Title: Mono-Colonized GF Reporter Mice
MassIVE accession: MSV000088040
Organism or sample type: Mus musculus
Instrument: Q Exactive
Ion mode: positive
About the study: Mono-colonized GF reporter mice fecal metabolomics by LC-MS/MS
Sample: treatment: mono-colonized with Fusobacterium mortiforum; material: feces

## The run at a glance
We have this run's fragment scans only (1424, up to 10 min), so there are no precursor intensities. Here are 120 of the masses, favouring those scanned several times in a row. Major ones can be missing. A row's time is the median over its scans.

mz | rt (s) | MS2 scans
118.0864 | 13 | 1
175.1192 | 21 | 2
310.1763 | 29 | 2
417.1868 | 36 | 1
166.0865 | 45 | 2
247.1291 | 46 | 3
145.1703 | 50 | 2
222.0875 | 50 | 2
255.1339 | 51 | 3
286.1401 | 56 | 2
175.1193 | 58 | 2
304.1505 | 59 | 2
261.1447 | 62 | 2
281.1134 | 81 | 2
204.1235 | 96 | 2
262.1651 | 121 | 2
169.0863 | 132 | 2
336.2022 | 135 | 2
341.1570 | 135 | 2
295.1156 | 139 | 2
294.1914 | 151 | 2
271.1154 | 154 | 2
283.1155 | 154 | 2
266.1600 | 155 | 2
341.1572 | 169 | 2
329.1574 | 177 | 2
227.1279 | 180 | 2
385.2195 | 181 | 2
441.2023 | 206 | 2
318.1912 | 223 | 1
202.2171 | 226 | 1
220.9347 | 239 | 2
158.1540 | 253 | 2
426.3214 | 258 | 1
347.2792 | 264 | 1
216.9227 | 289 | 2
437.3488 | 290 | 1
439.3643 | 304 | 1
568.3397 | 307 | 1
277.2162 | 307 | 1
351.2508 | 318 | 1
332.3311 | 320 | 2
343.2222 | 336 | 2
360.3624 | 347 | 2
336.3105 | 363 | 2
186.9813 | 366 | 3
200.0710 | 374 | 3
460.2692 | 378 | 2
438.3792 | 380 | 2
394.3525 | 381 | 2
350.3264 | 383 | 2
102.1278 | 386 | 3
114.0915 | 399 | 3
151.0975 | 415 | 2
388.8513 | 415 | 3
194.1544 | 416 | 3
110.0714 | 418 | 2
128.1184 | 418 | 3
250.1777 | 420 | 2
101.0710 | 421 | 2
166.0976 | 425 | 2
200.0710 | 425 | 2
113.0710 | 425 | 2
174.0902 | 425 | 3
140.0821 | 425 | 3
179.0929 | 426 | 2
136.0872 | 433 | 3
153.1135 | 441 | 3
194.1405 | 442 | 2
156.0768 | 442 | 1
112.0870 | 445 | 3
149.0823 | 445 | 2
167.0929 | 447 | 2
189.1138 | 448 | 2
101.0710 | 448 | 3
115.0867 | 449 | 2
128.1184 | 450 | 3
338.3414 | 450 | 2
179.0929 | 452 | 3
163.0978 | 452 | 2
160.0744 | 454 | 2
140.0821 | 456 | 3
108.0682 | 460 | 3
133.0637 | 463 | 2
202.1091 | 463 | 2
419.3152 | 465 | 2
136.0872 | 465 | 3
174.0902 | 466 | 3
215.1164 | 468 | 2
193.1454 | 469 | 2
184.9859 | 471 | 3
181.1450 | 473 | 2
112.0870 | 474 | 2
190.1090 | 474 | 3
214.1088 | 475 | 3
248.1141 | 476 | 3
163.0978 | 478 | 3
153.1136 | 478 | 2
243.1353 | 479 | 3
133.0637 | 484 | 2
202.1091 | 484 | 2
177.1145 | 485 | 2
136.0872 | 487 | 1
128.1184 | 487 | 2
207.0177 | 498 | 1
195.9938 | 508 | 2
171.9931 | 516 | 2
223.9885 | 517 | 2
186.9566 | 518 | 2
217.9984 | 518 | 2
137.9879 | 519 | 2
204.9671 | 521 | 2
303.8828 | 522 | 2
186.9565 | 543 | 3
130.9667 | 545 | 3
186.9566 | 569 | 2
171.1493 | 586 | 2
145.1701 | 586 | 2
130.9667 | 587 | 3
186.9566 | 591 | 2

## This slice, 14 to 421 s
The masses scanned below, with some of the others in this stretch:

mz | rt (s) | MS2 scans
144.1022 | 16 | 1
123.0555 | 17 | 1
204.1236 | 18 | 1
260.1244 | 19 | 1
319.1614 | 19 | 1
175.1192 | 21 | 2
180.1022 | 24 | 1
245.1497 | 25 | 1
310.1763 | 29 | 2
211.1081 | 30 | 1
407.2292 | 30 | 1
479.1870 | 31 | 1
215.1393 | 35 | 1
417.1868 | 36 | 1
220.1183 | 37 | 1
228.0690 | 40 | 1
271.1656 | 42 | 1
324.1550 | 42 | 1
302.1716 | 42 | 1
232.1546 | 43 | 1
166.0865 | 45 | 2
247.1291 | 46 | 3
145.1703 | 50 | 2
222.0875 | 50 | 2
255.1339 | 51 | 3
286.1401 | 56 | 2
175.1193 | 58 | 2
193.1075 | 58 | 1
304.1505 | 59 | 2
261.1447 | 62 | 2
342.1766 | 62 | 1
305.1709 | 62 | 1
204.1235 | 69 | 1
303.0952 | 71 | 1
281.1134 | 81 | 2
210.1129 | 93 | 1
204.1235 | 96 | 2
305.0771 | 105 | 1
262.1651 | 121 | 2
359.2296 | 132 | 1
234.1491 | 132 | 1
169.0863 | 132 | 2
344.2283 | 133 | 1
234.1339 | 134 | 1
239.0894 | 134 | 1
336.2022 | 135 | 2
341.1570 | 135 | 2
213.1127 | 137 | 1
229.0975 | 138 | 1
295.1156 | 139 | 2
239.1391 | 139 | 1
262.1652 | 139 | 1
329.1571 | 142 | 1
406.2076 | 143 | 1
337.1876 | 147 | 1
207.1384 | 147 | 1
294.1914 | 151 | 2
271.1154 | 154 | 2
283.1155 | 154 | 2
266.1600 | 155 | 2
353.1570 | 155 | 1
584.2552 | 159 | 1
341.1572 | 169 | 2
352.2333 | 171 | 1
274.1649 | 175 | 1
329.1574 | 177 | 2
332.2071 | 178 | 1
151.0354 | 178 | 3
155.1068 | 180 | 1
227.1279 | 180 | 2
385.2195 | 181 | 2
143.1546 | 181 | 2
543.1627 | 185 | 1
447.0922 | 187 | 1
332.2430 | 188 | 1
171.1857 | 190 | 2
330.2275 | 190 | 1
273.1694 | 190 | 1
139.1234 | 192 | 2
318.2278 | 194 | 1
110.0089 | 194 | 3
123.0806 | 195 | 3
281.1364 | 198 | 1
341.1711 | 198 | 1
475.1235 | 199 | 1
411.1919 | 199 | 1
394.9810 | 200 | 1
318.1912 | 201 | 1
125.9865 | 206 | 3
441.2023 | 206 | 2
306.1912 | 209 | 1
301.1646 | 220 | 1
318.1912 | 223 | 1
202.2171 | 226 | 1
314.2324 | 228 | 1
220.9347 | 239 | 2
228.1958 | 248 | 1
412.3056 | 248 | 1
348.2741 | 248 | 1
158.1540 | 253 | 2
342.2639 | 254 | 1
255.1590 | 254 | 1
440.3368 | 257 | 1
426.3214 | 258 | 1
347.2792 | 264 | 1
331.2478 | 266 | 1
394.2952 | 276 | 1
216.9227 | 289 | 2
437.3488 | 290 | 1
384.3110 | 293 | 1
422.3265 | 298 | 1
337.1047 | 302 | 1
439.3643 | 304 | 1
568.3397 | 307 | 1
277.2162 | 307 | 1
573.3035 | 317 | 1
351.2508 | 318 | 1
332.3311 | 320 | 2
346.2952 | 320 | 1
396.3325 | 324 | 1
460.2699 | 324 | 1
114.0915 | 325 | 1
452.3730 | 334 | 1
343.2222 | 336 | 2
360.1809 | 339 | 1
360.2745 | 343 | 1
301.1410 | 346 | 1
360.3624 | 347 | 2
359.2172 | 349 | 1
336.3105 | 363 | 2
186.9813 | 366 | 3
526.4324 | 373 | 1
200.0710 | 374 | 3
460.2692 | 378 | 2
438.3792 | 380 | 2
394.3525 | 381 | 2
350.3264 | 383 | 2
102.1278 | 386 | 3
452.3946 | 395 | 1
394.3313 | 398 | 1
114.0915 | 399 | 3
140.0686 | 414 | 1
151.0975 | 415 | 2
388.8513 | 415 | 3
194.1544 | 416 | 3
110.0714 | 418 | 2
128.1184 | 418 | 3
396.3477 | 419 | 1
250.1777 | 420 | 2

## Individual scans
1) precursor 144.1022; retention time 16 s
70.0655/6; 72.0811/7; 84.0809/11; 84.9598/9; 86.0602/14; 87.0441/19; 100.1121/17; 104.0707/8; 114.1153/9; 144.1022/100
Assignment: Ion formula probably C7H14NO2+.
Peak assignments:
- 70.0655: C4H8N+ loss of C3H6O2
- 72.0811: C4H10N+ loss of C3H4O2
- 84.0809: C5H10N+ loss of C2H4O2
- 86.0602: C4H8NO+ loss of C3H6O
- 87.0441: C4H7O2+ loss of C3H7N
- 100.1121: C6H14N+ loss of CO2
- 104.0707: C4H10NO2+ loss of C3H4
- 144.1022: C7H14NO2+ (precursor)

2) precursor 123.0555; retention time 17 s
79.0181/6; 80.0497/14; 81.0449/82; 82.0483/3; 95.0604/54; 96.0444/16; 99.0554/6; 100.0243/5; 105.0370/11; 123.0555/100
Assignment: The ion is C6H7N2O+.
Peak assignments:
- 79.0181: C5H3O+ loss of CH4N2
- 80.0497: C5H6N+ loss of HNCO
- 81.0449: C4H5N2+ loss of C2H2O
- 95.0604: C5H7N2+ loss of CO
- 96.0444: C5H6NO+ loss of HCN
- 123.0555: C6H7N2O+ (precursor)

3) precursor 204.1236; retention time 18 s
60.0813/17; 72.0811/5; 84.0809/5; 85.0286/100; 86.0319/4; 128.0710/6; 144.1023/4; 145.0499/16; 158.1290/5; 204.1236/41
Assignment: C9H18NO4, [M]+: Acetylcarnitine or an isomer (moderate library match). CC(=O)OC(CC(=O)O)C[N+](C)(C)C. Class: Fatty Acyls.
Peak assignments:
- 60.0813: C3H10N+
- 85.0286: C4H5O2+
- 144.1023: C7H14NO2+ loss of C2H4O2
- 145.0499: C6H9O4+ loss of C3H9N
- 204.1236: C9H18NO4+ (precursor)

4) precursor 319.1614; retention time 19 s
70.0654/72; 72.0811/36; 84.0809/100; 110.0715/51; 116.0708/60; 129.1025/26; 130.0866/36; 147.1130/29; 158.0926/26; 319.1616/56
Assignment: Likely formula C12H22N4O6 ([M+H]+, ion C12H23N4O6+). Class: Carboxylic acids and derivatives.
Structure candidates for C12H22N4O6 [M+H]+, most likely first:
- N=C(NCCCC(N)C(=O)O)NC(CCCC(=O)O)C(=O)O: 6%
- Imidazolone A, NC(CCCN=C1NC(=O)C(CC(O)C(O)CO)N1)C(=O)O: 4%
- none of these: 90%
Peak assignments:
- 70.0654: C4H8N+
- 72.0811: C4H10N+
- 84.0809: C5H10N+
- 110.0715: C5H8N3+
- 116.0708: C5H10NO2+
- 129.1025: C6H13N2O+
- 130.0866: C6H12NO2+
- 147.1130: C6H15N2O2+
- 158.0926: C6H12N3O2+
- 319.1616: C12H23N4O6+ (precursor)

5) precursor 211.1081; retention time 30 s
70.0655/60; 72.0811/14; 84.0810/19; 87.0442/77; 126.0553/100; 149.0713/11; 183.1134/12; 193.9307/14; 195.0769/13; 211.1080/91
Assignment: The ion is C10H15N2O3+.
Peak assignments:
- 70.0655: C4H8N+
- 72.0811: C4H10N+
- 84.0810: C5H10N+
- 87.0442: C4H7O2+
- 126.0553: C6H8NO2+ loss of C4H7NO
- 149.0713: C8H9N2O+ loss of C2H6O2
- 183.1134: C9H15N2O2+ loss of CO
- 195.0769: C9H11N2O3+ loss of CH4
- 211.1080: C10H15N2O3+ (precursor)

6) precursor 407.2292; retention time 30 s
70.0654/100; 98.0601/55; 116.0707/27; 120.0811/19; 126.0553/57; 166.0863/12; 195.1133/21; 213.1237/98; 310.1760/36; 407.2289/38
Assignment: Likely formula C20H30N4O5 ([M+H]+, ion C20H31N4O5+).
Structure candidates for C20H30N4O5 [M+H]+, most likely first:
- O=C(O)C1CCCN1C(=O)C1CCCN1C(=O)C1CCCN1C(=O)C1CCCN1 (in silico): 22%
- O=C(OC(=O)C1CCCN1C(=O)C1CCCN1)C1CCCN1C(=O)C1CCCN1: 3%
- none of these: 75%
Peak assignments:
- 70.0654: C4H8N+
- 98.0601: C5H8NO+
- 116.0707: C5H10NO2+
- 120.0811: C8H10N+
- 126.0553: C6H8NO2+
- 166.0863: C9H12NO2+
- 195.1133: C10H15N2O2+
- 213.1237: C10H17N2O3+
- 310.1760: C15H24N3O4+ loss of C5H7NO
- 407.2289: C20H31N4O5+ (precursor)

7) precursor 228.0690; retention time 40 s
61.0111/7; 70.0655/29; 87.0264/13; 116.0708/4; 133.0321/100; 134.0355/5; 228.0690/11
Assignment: Ion formula probably C10H14NO3S+.
Structure candidates for C10H14NO3S [M]+, most likely first:
- CSCCC(C(=O)O)[n+]1cccc(O)c1 (in silico): 17%
- none of these: 83%
Peak assignments:
- 61.0111: C2H5S+
- 70.0655: C4H8N+
- 87.0264: C4H7S+
- 116.0708: C5H10NO2+
- 133.0321: C5H9O2S+ loss of C5H5NO
- 228.0690: C10H14NO3S+ (precursor)

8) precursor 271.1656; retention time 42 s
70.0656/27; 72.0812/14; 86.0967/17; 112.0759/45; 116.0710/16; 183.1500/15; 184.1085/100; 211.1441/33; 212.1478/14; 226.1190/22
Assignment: Ion formula probably C13H23N2O4+. Another ion of the same compound would help confirm this.
Peak assignments:
- 70.0656: C4H8N+
- 72.0812: C4H10N+
- 86.0967: C5H12N+
- 112.0759: C6H10NO+
- 116.0710: C5H10NO2+
- 183.1500: C10H19N2O+ loss of C3H4O3
- 211.1441: C11H19N2O2+ loss of C2H4O2

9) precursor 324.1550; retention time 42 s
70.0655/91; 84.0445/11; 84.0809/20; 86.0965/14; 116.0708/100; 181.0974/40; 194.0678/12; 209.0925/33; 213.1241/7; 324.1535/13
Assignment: Likely formula C15H21N3O5 ([M+H]+, ion C15H22N3O5+).
Structure candidates, most likely first:
- O=C1CCC(C(=O)N2CCCC2C(=O)N2CCCC2C(=O)O)N1 as [M+H]+ (in silico): 23%
- Glu-Pro-Pro, NC(CCC(=O)O)C(=O)N1CCCC1C(=O)N1CCCC1C(=O)O as [M+H-H2O]+: 5%
- none of these: 72%
Peak assignments:
- 70.0655: C4H8N+
- 84.0445: C4H6NO+
- 84.0809: C5H10N+
- 86.0965: C5H12N+
- 116.0708: C5H10NO2+
- 181.0974: C9H13N2O2+
- 209.0925: C10H13N2O3+
- 213.1241: C10H17N2O3+
- 324.1535: C15H22N3O5+ (precursor)

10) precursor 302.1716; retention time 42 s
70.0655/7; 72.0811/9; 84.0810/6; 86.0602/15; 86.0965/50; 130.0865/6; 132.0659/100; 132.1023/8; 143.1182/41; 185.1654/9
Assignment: Likely formula C13H23N3O5 ([M+H]+, ion C13H24N3O5+). Class: Carboxylic acids and derivatives.
Structure candidates for C13H23N3O5 [M+H]+, most likely first:
- CC(C)CC(NC(=O)CN)C(=O)N1CC(O)CC1C(=O)O: 27%
- CCC(C)C(NC(=O)CN)C(=O)N1CC(O)CC1C(=O)O (in silico): 6%
- none of these: 67%
Peak assignments:
- 70.0655: C4H8N+
- 72.0811: C4H10N+
- 84.0810: C5H10N+
- 86.0602: C4H8NO+
- 86.0965: C5H12N+
- 130.0865: C6H12NO2+
- 132.0659: C5H10NO3+
- 132.1023: C6H14NO2+
- 143.1182: C7H15N2O+
- 185.1654: C10H21N2O+

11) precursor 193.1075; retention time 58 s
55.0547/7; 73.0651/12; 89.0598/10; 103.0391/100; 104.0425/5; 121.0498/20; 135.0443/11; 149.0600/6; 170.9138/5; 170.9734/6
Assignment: Likely formula C8H16O5 ([M+H]+, ion C8H17O5+).
Peak assignments:
- 55.0547: C4H7+
- 73.0651: C4H9O+
- 89.0598: C4H9O2+
- 103.0391: C4H7O3+ loss of C4H10O2
- 121.0498: C4H9O4+ loss of C4H8O

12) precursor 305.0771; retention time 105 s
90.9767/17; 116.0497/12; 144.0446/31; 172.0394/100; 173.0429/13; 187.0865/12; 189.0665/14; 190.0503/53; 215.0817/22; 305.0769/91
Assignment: Likely formula C14H12N2O6 ([M+H]+, ion C14H13N2O6+). Class: Carboxylic acids and derivatives.
Structure candidates for C14H12N2O6 [M+H]+, most likely first:
- 2-(2-oxo-1,2-dihydroquinoline-4-carboxamido)succinic acid, O=C(O)CC(NC(=O)c1cc(O)nc2ccccc12)C(=O)O: 30%
- none of these: 70%
Peak assignments:
- 116.0497: C8H6N+
- 144.0446: C9H6NO+
- 172.0394: C10H6NO2+
- 187.0865: C11H11N2O+
- 189.0665: C10H9N2O2+
- 190.0503: C10H8NO3+
- 215.0817: C12H11N2O2+ loss of C2H2O4
- 305.0769: C14H13N2O6+ (precursor)

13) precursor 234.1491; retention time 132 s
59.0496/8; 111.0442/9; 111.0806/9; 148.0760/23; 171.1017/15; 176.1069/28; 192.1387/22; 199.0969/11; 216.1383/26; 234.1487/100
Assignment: The ion is C14H20NO2+.
Peak assignments:
- 59.0496: C3H7O+
- 111.0442: C6H7O2+
- 111.0806: C7H11O+
- 148.0760: C9H10NO+ loss of C5H10O
- 176.1069: C11H14NO+ loss of C3H6O
- 192.1387: C12H18NO+ loss of C2H2O
- 216.1383: C14H18NO+ loss of H2O
- 234.1487: C14H20NO2+ (precursor)

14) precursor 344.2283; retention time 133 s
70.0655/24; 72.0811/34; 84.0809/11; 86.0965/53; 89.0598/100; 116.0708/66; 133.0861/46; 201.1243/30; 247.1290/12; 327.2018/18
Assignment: The ion is C14H34NO8+.
Peak assignments:
- 89.0598: C4H9O2+
- 133.0861: C6H13O3+
- 327.2018: C14H31O8+ loss of NH3

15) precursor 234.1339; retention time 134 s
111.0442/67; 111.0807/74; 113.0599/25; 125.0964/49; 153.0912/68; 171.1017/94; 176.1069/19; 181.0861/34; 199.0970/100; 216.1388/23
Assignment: Likely formula C10H16O5 ([M+NH4]+, ion C10H20NO5+).
Peak assignments:
- 111.0442: C6H7O2+
- 111.0807: C7H11O+
- 113.0599: C6H9O2+
- 125.0964: C8H13O+
- 153.0912: C9H13O2+
- 171.1017: C9H15O3+ loss of CH5NO2
- 181.0861: C10H13O3+ loss of 2 H2O + NH3
- 199.0970: C10H15O4+ loss of H2O + NH3

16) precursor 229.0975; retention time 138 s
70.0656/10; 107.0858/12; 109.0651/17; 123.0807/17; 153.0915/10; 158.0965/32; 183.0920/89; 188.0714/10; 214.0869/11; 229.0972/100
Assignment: The ion is C13H13N2O2+.
Peak assignments:
- 70.0656: C4H8N+
- 109.0651: C7H9O+
- 158.0965: C11H12N+ loss of C2HNO2
- 183.0920: C12H11N2+ loss of CH2O2
- 188.0714: C11H10NO2+ loss of C2H3N
- 229.0972: C13H13N2O2+ (precursor)

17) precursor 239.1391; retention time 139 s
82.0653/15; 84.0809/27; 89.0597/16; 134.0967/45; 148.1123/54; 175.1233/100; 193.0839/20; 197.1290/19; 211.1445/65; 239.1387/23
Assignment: Ion formula probably C12H19N2O3+. Class: Carboxylic acids and derivatives.
Structure candidates for C12H18N2O3 [M+H]+, most likely first:
- 2-amino-6-(2-formyl-5-methylpyrrol-1-yl)hexanoic acid, Cc1ccc(C=O)n1CCCCC(N)C(=O)O (in silico): 19%
- none of these: 81%
Peak assignments:
- 82.0653: C5H8N+
- 84.0809: C5H10N+
- 134.0967: C9H12N+
- 148.1123: C10H14N+ loss of C2H5NO3
- 175.1233: C11H15N2+ loss of CH2O2 + H2O
- 197.1290: C10H17N2O2+ loss of C2H2O
- 211.1445: C11H19N2O2+ loss of CO
- 239.1387: C12H19N2O3+ (precursor)

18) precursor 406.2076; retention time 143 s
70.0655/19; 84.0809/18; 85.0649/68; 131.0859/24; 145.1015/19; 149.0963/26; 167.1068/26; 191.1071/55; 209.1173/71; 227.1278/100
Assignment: The ion is C18H32NO9+. Class: Fatty Acyls.
Peak assignments:
- 85.0649: C5H9O+
- 131.0859: C10H11+
- 145.1015: C11H13+
- 149.0963: C10H13O+
- 167.1068: C10H15O2+
- 191.1071: C12H15O2+
- 209.1173: C12H17O3+
- 227.1278: C12H19O4+

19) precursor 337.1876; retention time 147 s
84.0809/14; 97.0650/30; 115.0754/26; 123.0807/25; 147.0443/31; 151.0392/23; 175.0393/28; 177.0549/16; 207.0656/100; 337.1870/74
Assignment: Likely formula C16H24N4O4 ([M+H]+, ion C16H25N4O4+).
Peak assignments:
- 84.0809: C5H10N+
- 97.0650: C6H9O+
- 115.0754: C6H11O2+
- 123.0807: C8H11O+
- 147.0443: C9H7O2+
- 151.0392: C8H7O3+
- 175.0393: C10H7O3+
- 177.0549: C10H9O3+
- 207.0656: C11H11O4+
- 337.1870: C16H25N4O4+ (precursor)

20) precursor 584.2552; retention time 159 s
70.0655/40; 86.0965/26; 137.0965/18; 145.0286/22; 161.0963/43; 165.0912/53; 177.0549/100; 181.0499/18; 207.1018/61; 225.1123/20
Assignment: The ion is C24H42NO15+.
Peak assignments:
- 137.0965: C9H13O+
- 145.0286: C9H5O2+
- 161.0963: C11H13O+
- 165.0912: C10H13O2+
- 177.0549: C10H9O3+
- 181.0499: C9H9O4+
- 207.1018: C12H15O3+
- 225.1123: C12H17O4+

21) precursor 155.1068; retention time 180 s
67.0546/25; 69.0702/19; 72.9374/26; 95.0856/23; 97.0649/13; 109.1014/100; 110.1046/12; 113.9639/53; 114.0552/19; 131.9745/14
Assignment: Likely formula C9H14O2 ([M+H]+, ion C9H15O2+).
Peak assignments:
- 67.0546: C5H7+ loss of C4H8O2
- 69.0702: C5H9+ loss of C4H6O2
- 95.0856: C7H11+ loss of C2H4O2
- 97.0649: C6H9O+ loss of C3H6O
- 109.1014: C8H13+ loss of CH2O2

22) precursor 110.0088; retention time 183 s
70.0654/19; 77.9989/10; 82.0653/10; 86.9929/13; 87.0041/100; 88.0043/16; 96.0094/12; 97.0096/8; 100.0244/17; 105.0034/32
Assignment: Reads as magnesium adduct ion (MgC3H4NO2+).

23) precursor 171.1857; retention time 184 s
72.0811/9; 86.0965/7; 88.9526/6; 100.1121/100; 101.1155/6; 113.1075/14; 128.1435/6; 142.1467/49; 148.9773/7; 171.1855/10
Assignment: Likely formula C10H22N2 ([M+H]+, ion C10H23N2+).
Structure candidates for C10H22N2 [M+H]+, most likely first:
- N,N,N',N'-tetraethylethene-1,2-diamine, CCN(C=CN(CC)CC)CC: 17%
- none of these: 83%
Peak assignments:
- 72.0811: C4H10N+ loss of C6H13N
- 86.0965: C5H12N+ loss of C5H11N
- 100.1121: C6H14N+ loss of C4H9N
- 113.1075: C6H13N2+ loss of C4H10
- 128.1435: C8H18N+ loss of C2H5N
- 171.1855: C10H23N2+ (precursor)

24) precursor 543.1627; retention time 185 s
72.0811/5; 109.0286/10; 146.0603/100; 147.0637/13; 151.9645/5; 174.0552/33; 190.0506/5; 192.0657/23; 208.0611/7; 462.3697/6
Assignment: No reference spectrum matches. Formula: undetermined. By mass alone: 109.0286 C6H5O2+.

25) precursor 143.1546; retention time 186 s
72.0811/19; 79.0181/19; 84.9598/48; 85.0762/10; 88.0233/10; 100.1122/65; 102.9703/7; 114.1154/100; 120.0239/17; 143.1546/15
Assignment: Likely formula C8H18N2 ([M+H]+, ion C8H19N2+).
Peak assignments:
- 72.0811: C4H10N+ loss of C4H9N
- 85.0762: C4H9N2+ loss of C4H10
- 100.1122: C6H14N+ loss of C2H5N
- 143.1546: C8H19N2+ (precursor)

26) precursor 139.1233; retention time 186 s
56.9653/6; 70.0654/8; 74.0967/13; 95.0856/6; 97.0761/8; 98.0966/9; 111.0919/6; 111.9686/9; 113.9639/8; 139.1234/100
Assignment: Ion formula probably C8H15N2+. This spectrum alone may not be enough to confirm it.

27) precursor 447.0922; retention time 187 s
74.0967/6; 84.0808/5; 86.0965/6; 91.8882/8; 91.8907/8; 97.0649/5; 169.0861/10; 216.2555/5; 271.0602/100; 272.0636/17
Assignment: Likely apigenin-7-O-glucuronide, O=C(O)C1OC(Oc2cc(O)c3c(=O)cc(-c4ccc(O)cc4)oc3c2)C(O)C(O)C1O or a close isomer (C21H18O11, [M+H]+). Class: Flavonoids. A better scan would help confirm this.
Structure candidates for C21H18O11 [M+H]+, most likely first:
- apigenin-7-O-glucuronide, O=C(O)C1OC(Oc2cc(O)c3c(=O)cc(-c4ccc(O)cc4)oc3c2)C(O)C(O)C1O: 16%
- baicalin, O=C(O)C1OC(Oc2cc3oc(-c4ccccc4)cc(=O)c3c(O)c2O)C(O)C(O)C1O: 8%
- none of these: 76%
Peak assignments:
- 97.0649: C6H9O+
- 169.0861: C9H13O3+
- 271.0602: C15H11O5+

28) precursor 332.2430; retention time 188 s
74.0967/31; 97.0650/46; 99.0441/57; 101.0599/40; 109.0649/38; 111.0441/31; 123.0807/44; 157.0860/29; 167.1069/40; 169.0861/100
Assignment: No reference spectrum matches. Tentative formulas, best first: C17H34NO5+ 0.77. If C17H34NO5+: peaks explained: 169.0861 C9H13O3+, 167.1069 C10H15O2+, 157.0860 C8H13O3+, 123.0807 C8H11O+, 111.0441 C6H7O2+, 109.0649 C7H9O+, 101.0599 C5H9O2+, 99.0441 C5H7O2+, 97.0650 C6H9O+, 74.0967 C4H12N+.

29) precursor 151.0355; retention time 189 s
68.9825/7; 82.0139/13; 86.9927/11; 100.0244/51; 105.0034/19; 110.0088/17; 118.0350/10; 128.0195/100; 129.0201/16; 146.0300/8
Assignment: Reads as magnesium adduct ion (MgC5H7N2O2+).

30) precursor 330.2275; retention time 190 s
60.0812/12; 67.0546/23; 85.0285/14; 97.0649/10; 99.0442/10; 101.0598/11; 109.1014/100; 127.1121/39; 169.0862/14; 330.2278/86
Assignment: Likely formula C17H31NO5 ([M+H]+, ion C17H32NO5+).
Peak assignments:
- 60.0812: C3H10N+
- 67.0546: C5H7+
- 85.0285: C4H5O2+
- 97.0649: C6H9O+
- 99.0442: C5H7O2+
- 101.0598: C5H9O2+
- 109.1014: C8H13+
- 127.1121: C8H15O+
- 169.0862: C9H13O3+
- 330.2278: C17H32NO5+ (precursor)

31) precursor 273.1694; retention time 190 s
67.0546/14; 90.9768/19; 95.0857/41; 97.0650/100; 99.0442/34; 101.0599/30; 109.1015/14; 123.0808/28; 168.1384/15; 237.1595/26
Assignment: Ion formula probably C14H25O5+.
Peak assignments:
- 67.0546: C5H7+
- 95.0857: C7H11+
- 97.0650: C6H9O+
- 99.0442: C5H7O2+
- 101.0599: C5H9O2+
- 109.1015: C8H13+
- 123.0808: C8H11O+

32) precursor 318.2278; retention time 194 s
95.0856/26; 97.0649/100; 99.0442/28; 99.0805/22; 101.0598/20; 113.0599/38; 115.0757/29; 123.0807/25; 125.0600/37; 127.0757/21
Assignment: Likely formula C16H28O5 ([M+NH4]+, ion C16H32NO5+).
Peak assignments:
- 95.0856: C7H11+
- 97.0649: C6H9O+
- 99.0442: C5H7O2+
- 99.0805: C6H11O+
- 101.0598: C5H9O2+
- 113.0599: C6H9O2+
- 115.0757: C6H11O2+
- 123.0807: C8H11O+
- 125.0600: C7H9O2+
- 127.0757: C7H11O2+

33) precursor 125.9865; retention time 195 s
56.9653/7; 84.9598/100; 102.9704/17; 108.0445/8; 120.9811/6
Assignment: Reads as calcium adduct ion (CaC3H4NO2+).

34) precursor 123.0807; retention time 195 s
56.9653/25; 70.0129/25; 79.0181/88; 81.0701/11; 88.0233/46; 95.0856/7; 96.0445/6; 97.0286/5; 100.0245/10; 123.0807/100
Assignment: The ion is C8H11O+. May be an in-source fragment.

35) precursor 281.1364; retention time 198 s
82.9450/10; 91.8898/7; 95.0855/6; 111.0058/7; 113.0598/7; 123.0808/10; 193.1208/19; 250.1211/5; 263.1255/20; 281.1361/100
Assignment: Ion formula probably C13H22NaO5+.

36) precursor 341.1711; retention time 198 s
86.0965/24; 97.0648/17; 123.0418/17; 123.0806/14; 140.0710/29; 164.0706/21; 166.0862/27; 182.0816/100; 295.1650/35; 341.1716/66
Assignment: Ion formula probably C16H25N2O6+.
Peak assignments:
- 86.0965: C5H12N+
- 97.0648: C6H9O+
- 123.0806: C8H11O+
- 140.0710: C7H10NO2+
- 164.0706: C9H10NO2+
- 166.0862: C9H12NO2+
- 182.0816: C9H12NO3+
- 295.1650: C15H23N2O4+ loss of CH2O2
- 341.1716: C16H25N2O6+ (precursor)

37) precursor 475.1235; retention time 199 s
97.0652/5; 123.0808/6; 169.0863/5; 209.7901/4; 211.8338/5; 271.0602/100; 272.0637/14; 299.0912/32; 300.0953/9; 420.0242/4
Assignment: Likely formula C23H22O11 ([M+H]+, ion C23H23O11+).
Structure candidates for C23H22O11 [M+H]+, most likely first:
- CCOc1ccc(-c2cc(=O)c3c(O)cc(OC4OC(C(=O)O)C(O)C(O)C4O)cc3o2)cc1 (in silico): 9%
- CCOc1cc(O)c2c(=O)cc(-c3ccc(OC4OC(C(=O)O)C(O)C(O)C4O)cc3)oc2c1 (in silico): 8%
- none of these: 83%
Peak assignments:
- 97.0652: C6H9O+
- 123.0808: C8H11O+
- 169.0863: C9H13O3+
- 271.0602: C15H11O5+
- 299.0912: C17H15O5+

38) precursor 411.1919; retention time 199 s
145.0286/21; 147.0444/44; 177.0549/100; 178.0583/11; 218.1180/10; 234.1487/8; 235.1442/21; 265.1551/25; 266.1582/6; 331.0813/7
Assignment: [M+H]+ of C23H26N2O5; best candidate, uncertain: COc1cc(C=CC(=O)NCCCCNC(=O)C=Cc2ccc(O)cc2)ccc1O. Class: Cinnamic acids and derivatives.
Structure candidates for C23H26N2O5 [M+H]+, most likely first:
- COc1cc(C=CC(=O)NCCCCNC(=O)C=Cc2ccc(O)cc2)ccc1O: 70%
- Coumaroyl feruloylputrescine, COc1cc(C=CC(=O)N(CCCCN)C(=O)C=Cc2ccc(O)cc2)ccc1O: 4%
- none of these: 26%
Peak assignments:
- 145.0286: C9H5O2+
- 147.0444: C9H7O2+
- 177.0549: C10H9O3+
- 218.1180: C13H16NO2+
- 234.1487: C14H20NO2+
- 235.1442: C13H19N2O2+
- 265.1551: C14H21N2O3+

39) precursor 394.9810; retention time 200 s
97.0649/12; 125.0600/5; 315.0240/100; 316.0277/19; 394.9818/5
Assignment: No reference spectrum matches. Tentative formulas, best first: C14H12BrN4O3S+ 0.15. Neutral losses: SO3 to 315.0240. By mass alone: 97.0649 C6H9O+.

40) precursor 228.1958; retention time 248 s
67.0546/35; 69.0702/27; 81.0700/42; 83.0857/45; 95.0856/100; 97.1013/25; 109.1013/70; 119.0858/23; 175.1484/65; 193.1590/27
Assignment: The ion is C13H26NO2+.
Peak assignments:
- 67.0546: C5H7+
- 69.0702: C5H9+
- 81.0700: C6H9+
- 83.0857: C6H11+
- 95.0856: C7H11+
- 97.1013: C7H13+
- 109.1013: C8H13+
- 119.0858: C9H11+
- 175.1484: C13H19+ loss of 2 H2O + NH3
- 193.1590: C13H21O+ loss of H2O + NH3

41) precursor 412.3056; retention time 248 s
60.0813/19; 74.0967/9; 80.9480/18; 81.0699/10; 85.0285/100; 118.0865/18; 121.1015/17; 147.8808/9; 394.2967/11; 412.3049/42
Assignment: CAR 16:2;O, C23H41NO5, [M+H]+; acylcarnitine by its class-specific fragments.
Peak assignments:
- 60.0813: C3H10N+
- 74.0967: C4H12N+
- 81.0699: C6H9+
- 85.0285: C4H5O2+
- 118.0865: C5H12NO2+
- 121.1015: C9H13+
- 394.2967: C23H40NO4+ loss of H2O
- 412.3049: C23H42NO5+ (precursor)

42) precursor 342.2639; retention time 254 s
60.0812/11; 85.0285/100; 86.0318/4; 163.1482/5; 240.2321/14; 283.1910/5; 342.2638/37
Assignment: Level 3: CAR 12:1 | C19H35NO4 | [M+H]+. Double-bond position and branching are not determined.
Peak assignments:
- 60.0812: C3H10N+
- 85.0285: C4H5O2+
- 163.1482: C12H19+
- 240.2321: C15H30NO+
- 283.1910: C16H27O4+ loss of C3H9N
- 342.2638: C19H36NO4+ (precursor)

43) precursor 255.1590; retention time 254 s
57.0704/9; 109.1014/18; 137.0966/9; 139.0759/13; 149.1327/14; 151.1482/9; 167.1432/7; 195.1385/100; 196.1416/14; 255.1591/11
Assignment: The ion is C14H23O4+.
Peak assignments:
- 57.0704: C4H9+
- 109.1014: C8H13+
- 137.0966: C9H13O+
- 139.0759: C8H11O2+
- 149.1327: C11H17+
- 151.1482: C11H19+
- 167.1432: C11H19O+ loss of C3H4O3
- 195.1385: C12H19O2+ loss of C2H4O2
- 255.1591: C14H23O4+ (precursor)

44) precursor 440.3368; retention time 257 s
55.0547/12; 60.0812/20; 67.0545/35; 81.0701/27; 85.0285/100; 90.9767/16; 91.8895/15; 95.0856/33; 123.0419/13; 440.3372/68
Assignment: Fragments are those of a acylcarnitine. Mass fits CAR 18:2;O, C25H45NO5, as [M+H]+.
Peak assignments:
- 55.0547: C4H7+
- 60.0812: C3H10N+
- 67.0545: C5H7+
- 81.0701: C6H9+
- 85.0285: C4H5O2+
- 95.0856: C7H11+
- 440.3372: C25H46NO5+ (precursor)

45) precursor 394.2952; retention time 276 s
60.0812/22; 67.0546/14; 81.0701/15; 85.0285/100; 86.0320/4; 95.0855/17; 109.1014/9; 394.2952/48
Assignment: Lipid: CAR 16:3 (C23H39NO4, [M+H]+). Double-bond position and branching are not determined.
Peak assignments:
- 60.0812: C3H10N+
- 67.0546: C5H7+
- 81.0701: C6H9+
- 85.0285: C4H5O2+
- 95.0855: C7H11+
- 109.1014: C8H13+
- 394.2952: C23H40NO4+ (precursor)

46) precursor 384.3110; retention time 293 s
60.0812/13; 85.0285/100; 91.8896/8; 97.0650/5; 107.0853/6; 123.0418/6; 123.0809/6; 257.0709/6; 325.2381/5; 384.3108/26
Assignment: Level 3: CAR 15:1 | C22H41NO4 | [M+H]+.
Peak assignments:
- 60.0812: C3H10N+
- 85.0285: C4H5O2+
- 97.0650: C6H9O+
- 107.0853: C8H11+
- 123.0809: C8H11O+
- 325.2381: C19H33O4+ loss of C3H9N
- 384.3108: C22H42NO4+ (precursor)

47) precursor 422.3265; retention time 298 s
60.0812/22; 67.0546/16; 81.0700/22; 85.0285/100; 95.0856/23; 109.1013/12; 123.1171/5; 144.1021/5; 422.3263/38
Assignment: Fragments are those of a acylcarnitine. Mass fits CAR 18:3, C25H43NO4, as [M+H]+.
Peak assignments:
- 60.0812: C3H10N+
- 67.0546: C5H7+
- 81.0700: C6H9+
- 85.0285: C4H5O2+
- 95.0856: C7H11+
- 109.1013: C8H13+
- 123.1171: C9H15+
- 144.1021: C7H14NO2+
- 422.3263: C25H44NO4+ (precursor)

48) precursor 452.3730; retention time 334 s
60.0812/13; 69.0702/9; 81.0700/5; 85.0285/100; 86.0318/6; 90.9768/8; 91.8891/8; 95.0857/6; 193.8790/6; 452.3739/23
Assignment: The ion is C27H50NO4+. Class: Fatty Acyls.
Peak assignments:
- 60.0812: C3H10N+
- 69.0702: C5H9+
- 81.0700: C6H9+
- 85.0285: C4H5O2+
- 95.0857: C7H11+
- 452.3739: C27H50NO4+ (precursor)

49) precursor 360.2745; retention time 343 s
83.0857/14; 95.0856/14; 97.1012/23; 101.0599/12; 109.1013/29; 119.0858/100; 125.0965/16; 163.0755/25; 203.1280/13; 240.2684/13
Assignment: The ion is C19H38NO5+.
Peak assignments:
- 83.0857: C6H11+
- 95.0856: C7H11+
- 97.1012: C7H13+
- 101.0599: C5H9O2+
- 109.1013: C8H13+
- 119.0858: C9H11+
- 125.0965: C8H13O+
- 163.0755: C10H11O2+
- 203.1280: C10H19O4+
- 240.2684: C16H34N+

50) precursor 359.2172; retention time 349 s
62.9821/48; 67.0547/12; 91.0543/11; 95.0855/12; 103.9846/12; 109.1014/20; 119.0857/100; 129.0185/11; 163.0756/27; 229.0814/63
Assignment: Ion formula probably C17H31N2O6+. This spectrum alone may not be enough to confirm it.
Peak assignments:
- 67.0547: C5H7+
- 91.0543: C7H7+
- 95.0855: C7H11+
- 109.1014: C8H13+
- 119.0857: C9H11+
- 129.0185: C5H5O4+
- 163.0756: C10H11O2+
- 229.0814: C9H13N2O5+

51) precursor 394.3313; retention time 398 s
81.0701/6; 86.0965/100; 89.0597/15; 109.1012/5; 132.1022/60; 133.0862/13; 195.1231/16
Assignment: Likely formula C24H43NO3 ([M+H]+, ion C24H44NO3+). Class: Carboxylic acids and derivatives.
Peak assignments:
- 81.0701: C6H9+
- 86.0965: C5H12N+
- 109.1012: C8H13+
- 132.1022: C6H14NO2+

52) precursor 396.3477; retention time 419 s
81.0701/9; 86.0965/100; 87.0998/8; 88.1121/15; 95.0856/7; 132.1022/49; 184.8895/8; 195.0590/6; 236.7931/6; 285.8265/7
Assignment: Tentative: FA 18:1 amide of leucine (C24H45NO3, [M+H]+). Class: N-acyl amide.
Peak assignments:
- 81.0701: C6H9+
- 86.0965: C5H12N+
- 95.0856: C7H11+
- 132.1022: C6H14NO2+

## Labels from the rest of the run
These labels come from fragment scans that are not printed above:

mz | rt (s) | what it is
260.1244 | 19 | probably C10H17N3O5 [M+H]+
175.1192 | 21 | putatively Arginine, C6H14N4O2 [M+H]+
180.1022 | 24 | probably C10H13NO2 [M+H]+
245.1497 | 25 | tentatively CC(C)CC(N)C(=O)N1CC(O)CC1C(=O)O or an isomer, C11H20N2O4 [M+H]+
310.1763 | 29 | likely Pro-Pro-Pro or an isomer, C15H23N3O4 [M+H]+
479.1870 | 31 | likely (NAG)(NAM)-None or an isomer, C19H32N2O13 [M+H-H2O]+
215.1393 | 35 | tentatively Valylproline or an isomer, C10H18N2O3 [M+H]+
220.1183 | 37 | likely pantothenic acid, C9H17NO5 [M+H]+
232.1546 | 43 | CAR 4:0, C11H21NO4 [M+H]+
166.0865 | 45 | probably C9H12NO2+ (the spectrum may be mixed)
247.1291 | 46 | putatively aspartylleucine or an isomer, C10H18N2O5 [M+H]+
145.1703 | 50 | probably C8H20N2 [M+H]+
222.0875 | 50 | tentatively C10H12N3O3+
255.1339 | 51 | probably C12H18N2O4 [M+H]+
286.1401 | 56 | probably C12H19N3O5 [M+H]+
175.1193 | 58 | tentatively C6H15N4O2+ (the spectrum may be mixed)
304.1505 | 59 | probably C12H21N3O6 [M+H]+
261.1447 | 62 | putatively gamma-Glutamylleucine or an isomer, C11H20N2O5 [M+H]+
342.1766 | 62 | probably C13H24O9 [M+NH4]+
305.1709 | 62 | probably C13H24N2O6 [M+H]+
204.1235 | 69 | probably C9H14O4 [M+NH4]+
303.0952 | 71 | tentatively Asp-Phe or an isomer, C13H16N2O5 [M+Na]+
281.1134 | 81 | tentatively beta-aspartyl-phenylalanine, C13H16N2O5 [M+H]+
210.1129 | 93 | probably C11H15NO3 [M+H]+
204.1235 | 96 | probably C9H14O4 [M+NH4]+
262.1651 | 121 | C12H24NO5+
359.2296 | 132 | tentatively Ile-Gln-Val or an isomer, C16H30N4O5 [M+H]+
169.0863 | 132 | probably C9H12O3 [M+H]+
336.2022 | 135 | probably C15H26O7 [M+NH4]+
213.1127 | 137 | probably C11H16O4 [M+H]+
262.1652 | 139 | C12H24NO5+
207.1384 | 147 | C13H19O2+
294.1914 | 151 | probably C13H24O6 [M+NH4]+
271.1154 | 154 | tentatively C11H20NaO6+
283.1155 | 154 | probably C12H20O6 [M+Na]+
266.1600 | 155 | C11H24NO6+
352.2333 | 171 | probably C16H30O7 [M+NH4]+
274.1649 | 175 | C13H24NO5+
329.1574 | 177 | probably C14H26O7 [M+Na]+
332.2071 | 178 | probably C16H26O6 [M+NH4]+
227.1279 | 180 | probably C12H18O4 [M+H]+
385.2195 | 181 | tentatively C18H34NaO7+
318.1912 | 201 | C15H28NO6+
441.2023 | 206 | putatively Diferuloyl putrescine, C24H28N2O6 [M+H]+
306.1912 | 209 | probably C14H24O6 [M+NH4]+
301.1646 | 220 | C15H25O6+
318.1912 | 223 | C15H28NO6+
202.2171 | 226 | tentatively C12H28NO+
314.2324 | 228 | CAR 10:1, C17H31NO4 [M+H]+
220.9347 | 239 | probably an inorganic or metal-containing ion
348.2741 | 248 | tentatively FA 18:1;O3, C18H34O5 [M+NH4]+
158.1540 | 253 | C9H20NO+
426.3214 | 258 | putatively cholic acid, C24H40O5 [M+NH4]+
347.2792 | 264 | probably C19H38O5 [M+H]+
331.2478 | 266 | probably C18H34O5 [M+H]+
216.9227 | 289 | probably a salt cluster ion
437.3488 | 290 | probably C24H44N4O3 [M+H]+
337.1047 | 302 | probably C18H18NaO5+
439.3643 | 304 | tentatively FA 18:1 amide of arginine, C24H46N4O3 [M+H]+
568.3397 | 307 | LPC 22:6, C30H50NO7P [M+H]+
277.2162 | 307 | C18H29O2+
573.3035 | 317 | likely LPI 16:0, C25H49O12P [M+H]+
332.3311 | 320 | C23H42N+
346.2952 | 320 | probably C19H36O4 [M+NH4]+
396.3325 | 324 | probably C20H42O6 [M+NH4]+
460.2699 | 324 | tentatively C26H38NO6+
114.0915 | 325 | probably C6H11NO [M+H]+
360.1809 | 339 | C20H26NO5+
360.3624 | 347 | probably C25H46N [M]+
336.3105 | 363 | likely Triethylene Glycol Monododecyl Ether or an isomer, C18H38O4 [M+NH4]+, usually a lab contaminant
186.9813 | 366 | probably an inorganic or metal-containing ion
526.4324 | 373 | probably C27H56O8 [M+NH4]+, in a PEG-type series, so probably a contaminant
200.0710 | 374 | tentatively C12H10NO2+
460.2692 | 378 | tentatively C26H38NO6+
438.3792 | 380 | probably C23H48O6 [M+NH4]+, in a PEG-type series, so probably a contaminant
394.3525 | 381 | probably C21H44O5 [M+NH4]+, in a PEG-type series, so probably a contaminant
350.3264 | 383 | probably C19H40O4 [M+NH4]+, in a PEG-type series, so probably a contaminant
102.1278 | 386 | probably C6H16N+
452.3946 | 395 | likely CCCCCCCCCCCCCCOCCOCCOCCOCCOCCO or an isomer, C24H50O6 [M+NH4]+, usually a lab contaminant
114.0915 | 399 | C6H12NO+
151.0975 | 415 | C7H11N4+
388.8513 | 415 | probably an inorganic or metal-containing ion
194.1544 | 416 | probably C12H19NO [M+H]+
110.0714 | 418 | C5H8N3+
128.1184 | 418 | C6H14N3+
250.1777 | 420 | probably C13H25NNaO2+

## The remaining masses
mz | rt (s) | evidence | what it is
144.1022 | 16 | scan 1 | tentatively C7H14NO2+
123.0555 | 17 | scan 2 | C6H7N2O+
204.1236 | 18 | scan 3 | tentatively Acetylcarnitine or an isomer, C9H18NO4 [M]+
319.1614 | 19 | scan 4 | probably C12H22N4O6 [M+H]+
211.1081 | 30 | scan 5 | C10H15N2O3+
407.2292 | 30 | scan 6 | probably C20H30N4O5 [M+H]+
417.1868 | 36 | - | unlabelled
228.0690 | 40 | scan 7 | tentatively C10H14NO3S+
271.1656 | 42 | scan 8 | tentatively C13H23N2O4+
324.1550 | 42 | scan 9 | probably C15H21N3O5 [M+H]+
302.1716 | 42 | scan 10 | probably C13H23N3O5 [M+H]+
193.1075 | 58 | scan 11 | probably C8H16O5 [M+H]+
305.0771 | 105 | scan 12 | probably C14H12N2O6 [M+H]+
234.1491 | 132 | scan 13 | C14H20NO2+
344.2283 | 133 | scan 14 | C14H34NO8+
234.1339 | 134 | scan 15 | probably C10H16O5 [M+NH4]+
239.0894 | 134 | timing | probably [M+Na]+ of the molecule that gives 234.1339 (C10H16O5)
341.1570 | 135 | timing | probably [M+Na]+ of the molecule that gives 336.2022 (C15H26O7)
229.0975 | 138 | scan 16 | C13H13N2O2+
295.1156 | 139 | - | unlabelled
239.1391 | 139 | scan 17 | tentatively C12H19N2O3+
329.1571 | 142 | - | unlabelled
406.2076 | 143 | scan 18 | C18H32NO9+
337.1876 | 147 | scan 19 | probably C16H24N4O4 [M+H]+
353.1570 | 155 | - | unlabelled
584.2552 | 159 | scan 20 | C24H42NO15+
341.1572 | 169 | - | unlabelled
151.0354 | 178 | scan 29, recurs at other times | probably a magnesium adduct ion (perhaps background, or a peak's tail)
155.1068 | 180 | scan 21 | probably C9H14O2 [M+H]+
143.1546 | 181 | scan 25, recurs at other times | probably C8H18N2 [M+H]+ (perhaps background, or a peak's tail)
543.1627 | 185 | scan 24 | unlabelled
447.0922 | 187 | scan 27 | likely apigenin-7-O-glucuronide or an isomer, C21H18O11 [M+H]+
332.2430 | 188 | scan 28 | unlabelled
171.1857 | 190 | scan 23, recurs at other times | probably C10H22N2 [M+H]+ (perhaps background, or a peak's tail)
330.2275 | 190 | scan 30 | probably C17H31NO5 [M+H]+
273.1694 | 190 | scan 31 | tentatively C14H25O5+
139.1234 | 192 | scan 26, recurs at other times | tentatively C8H15N2+ (perhaps background, or a peak's tail)
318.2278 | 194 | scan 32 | probably C16H28O5 [M+NH4]+
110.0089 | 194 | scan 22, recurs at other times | probably a magnesium adduct ion (perhaps background, or a peak's tail)
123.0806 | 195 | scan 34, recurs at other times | probably C8H11O+ (perhaps background, or a peak's tail)
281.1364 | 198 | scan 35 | tentatively C13H22NaO5+
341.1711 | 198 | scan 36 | tentatively C16H25N2O6+
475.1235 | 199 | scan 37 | probably C23H22O11 [M+H]+
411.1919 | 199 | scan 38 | tentatively COc1cc(C=CC(=O)NCCCCNC(=O)C=Cc2ccc(O)cc2)ccc1O, C23H26N2O5 [M+H]+
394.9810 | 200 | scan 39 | unlabelled
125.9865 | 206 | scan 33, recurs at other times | probably a calcium adduct ion (perhaps background, or a peak's tail)
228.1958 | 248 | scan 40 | C13H26NO2+
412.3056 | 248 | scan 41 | CAR 16:2;O, C23H41NO5 [M+H]+
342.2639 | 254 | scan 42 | CAR 12:1, C19H35NO4 [M+H]+
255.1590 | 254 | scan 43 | C14H23O4+
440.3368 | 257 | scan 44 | CAR 18:2;O, C25H45NO5 [M+H]+
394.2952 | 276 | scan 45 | CAR 16:3, C23H39NO4 [M+H]+
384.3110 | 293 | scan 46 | CAR 15:1, C22H41NO4 [M+H]+
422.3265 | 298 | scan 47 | CAR 18:3, C25H43NO4 [M+H]+
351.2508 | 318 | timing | probably [M+Na]+ of the molecule that gives 346.2952 (C19H36O4)
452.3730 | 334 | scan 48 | C27H50NO4+
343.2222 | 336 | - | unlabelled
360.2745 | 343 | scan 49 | C19H38NO5+
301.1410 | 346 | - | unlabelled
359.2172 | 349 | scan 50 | tentatively C17H31N2O6+
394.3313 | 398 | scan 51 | probably C24H43NO3 [M+H]+
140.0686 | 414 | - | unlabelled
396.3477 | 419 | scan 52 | tentatively FA 18:1 amide of leucine or an isomer, C24H45NO3 [M+H]+

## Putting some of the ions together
- At 134 s, 2 masses probably come from one molecule, C10H16O5: 234.1339 [M+NH4]+ and 239.0894 [M+Na]+.
- At 135 s, 2 masses probably come from one molecule, C15H26O7: 336.2022 [M+NH4]+ and 341.1570 [M+Na]+.
- At 320 s, 2 masses probably come from one molecule, C19H36O4: 346.2952 [M+NH4]+ and 351.2508 [M+Na]+.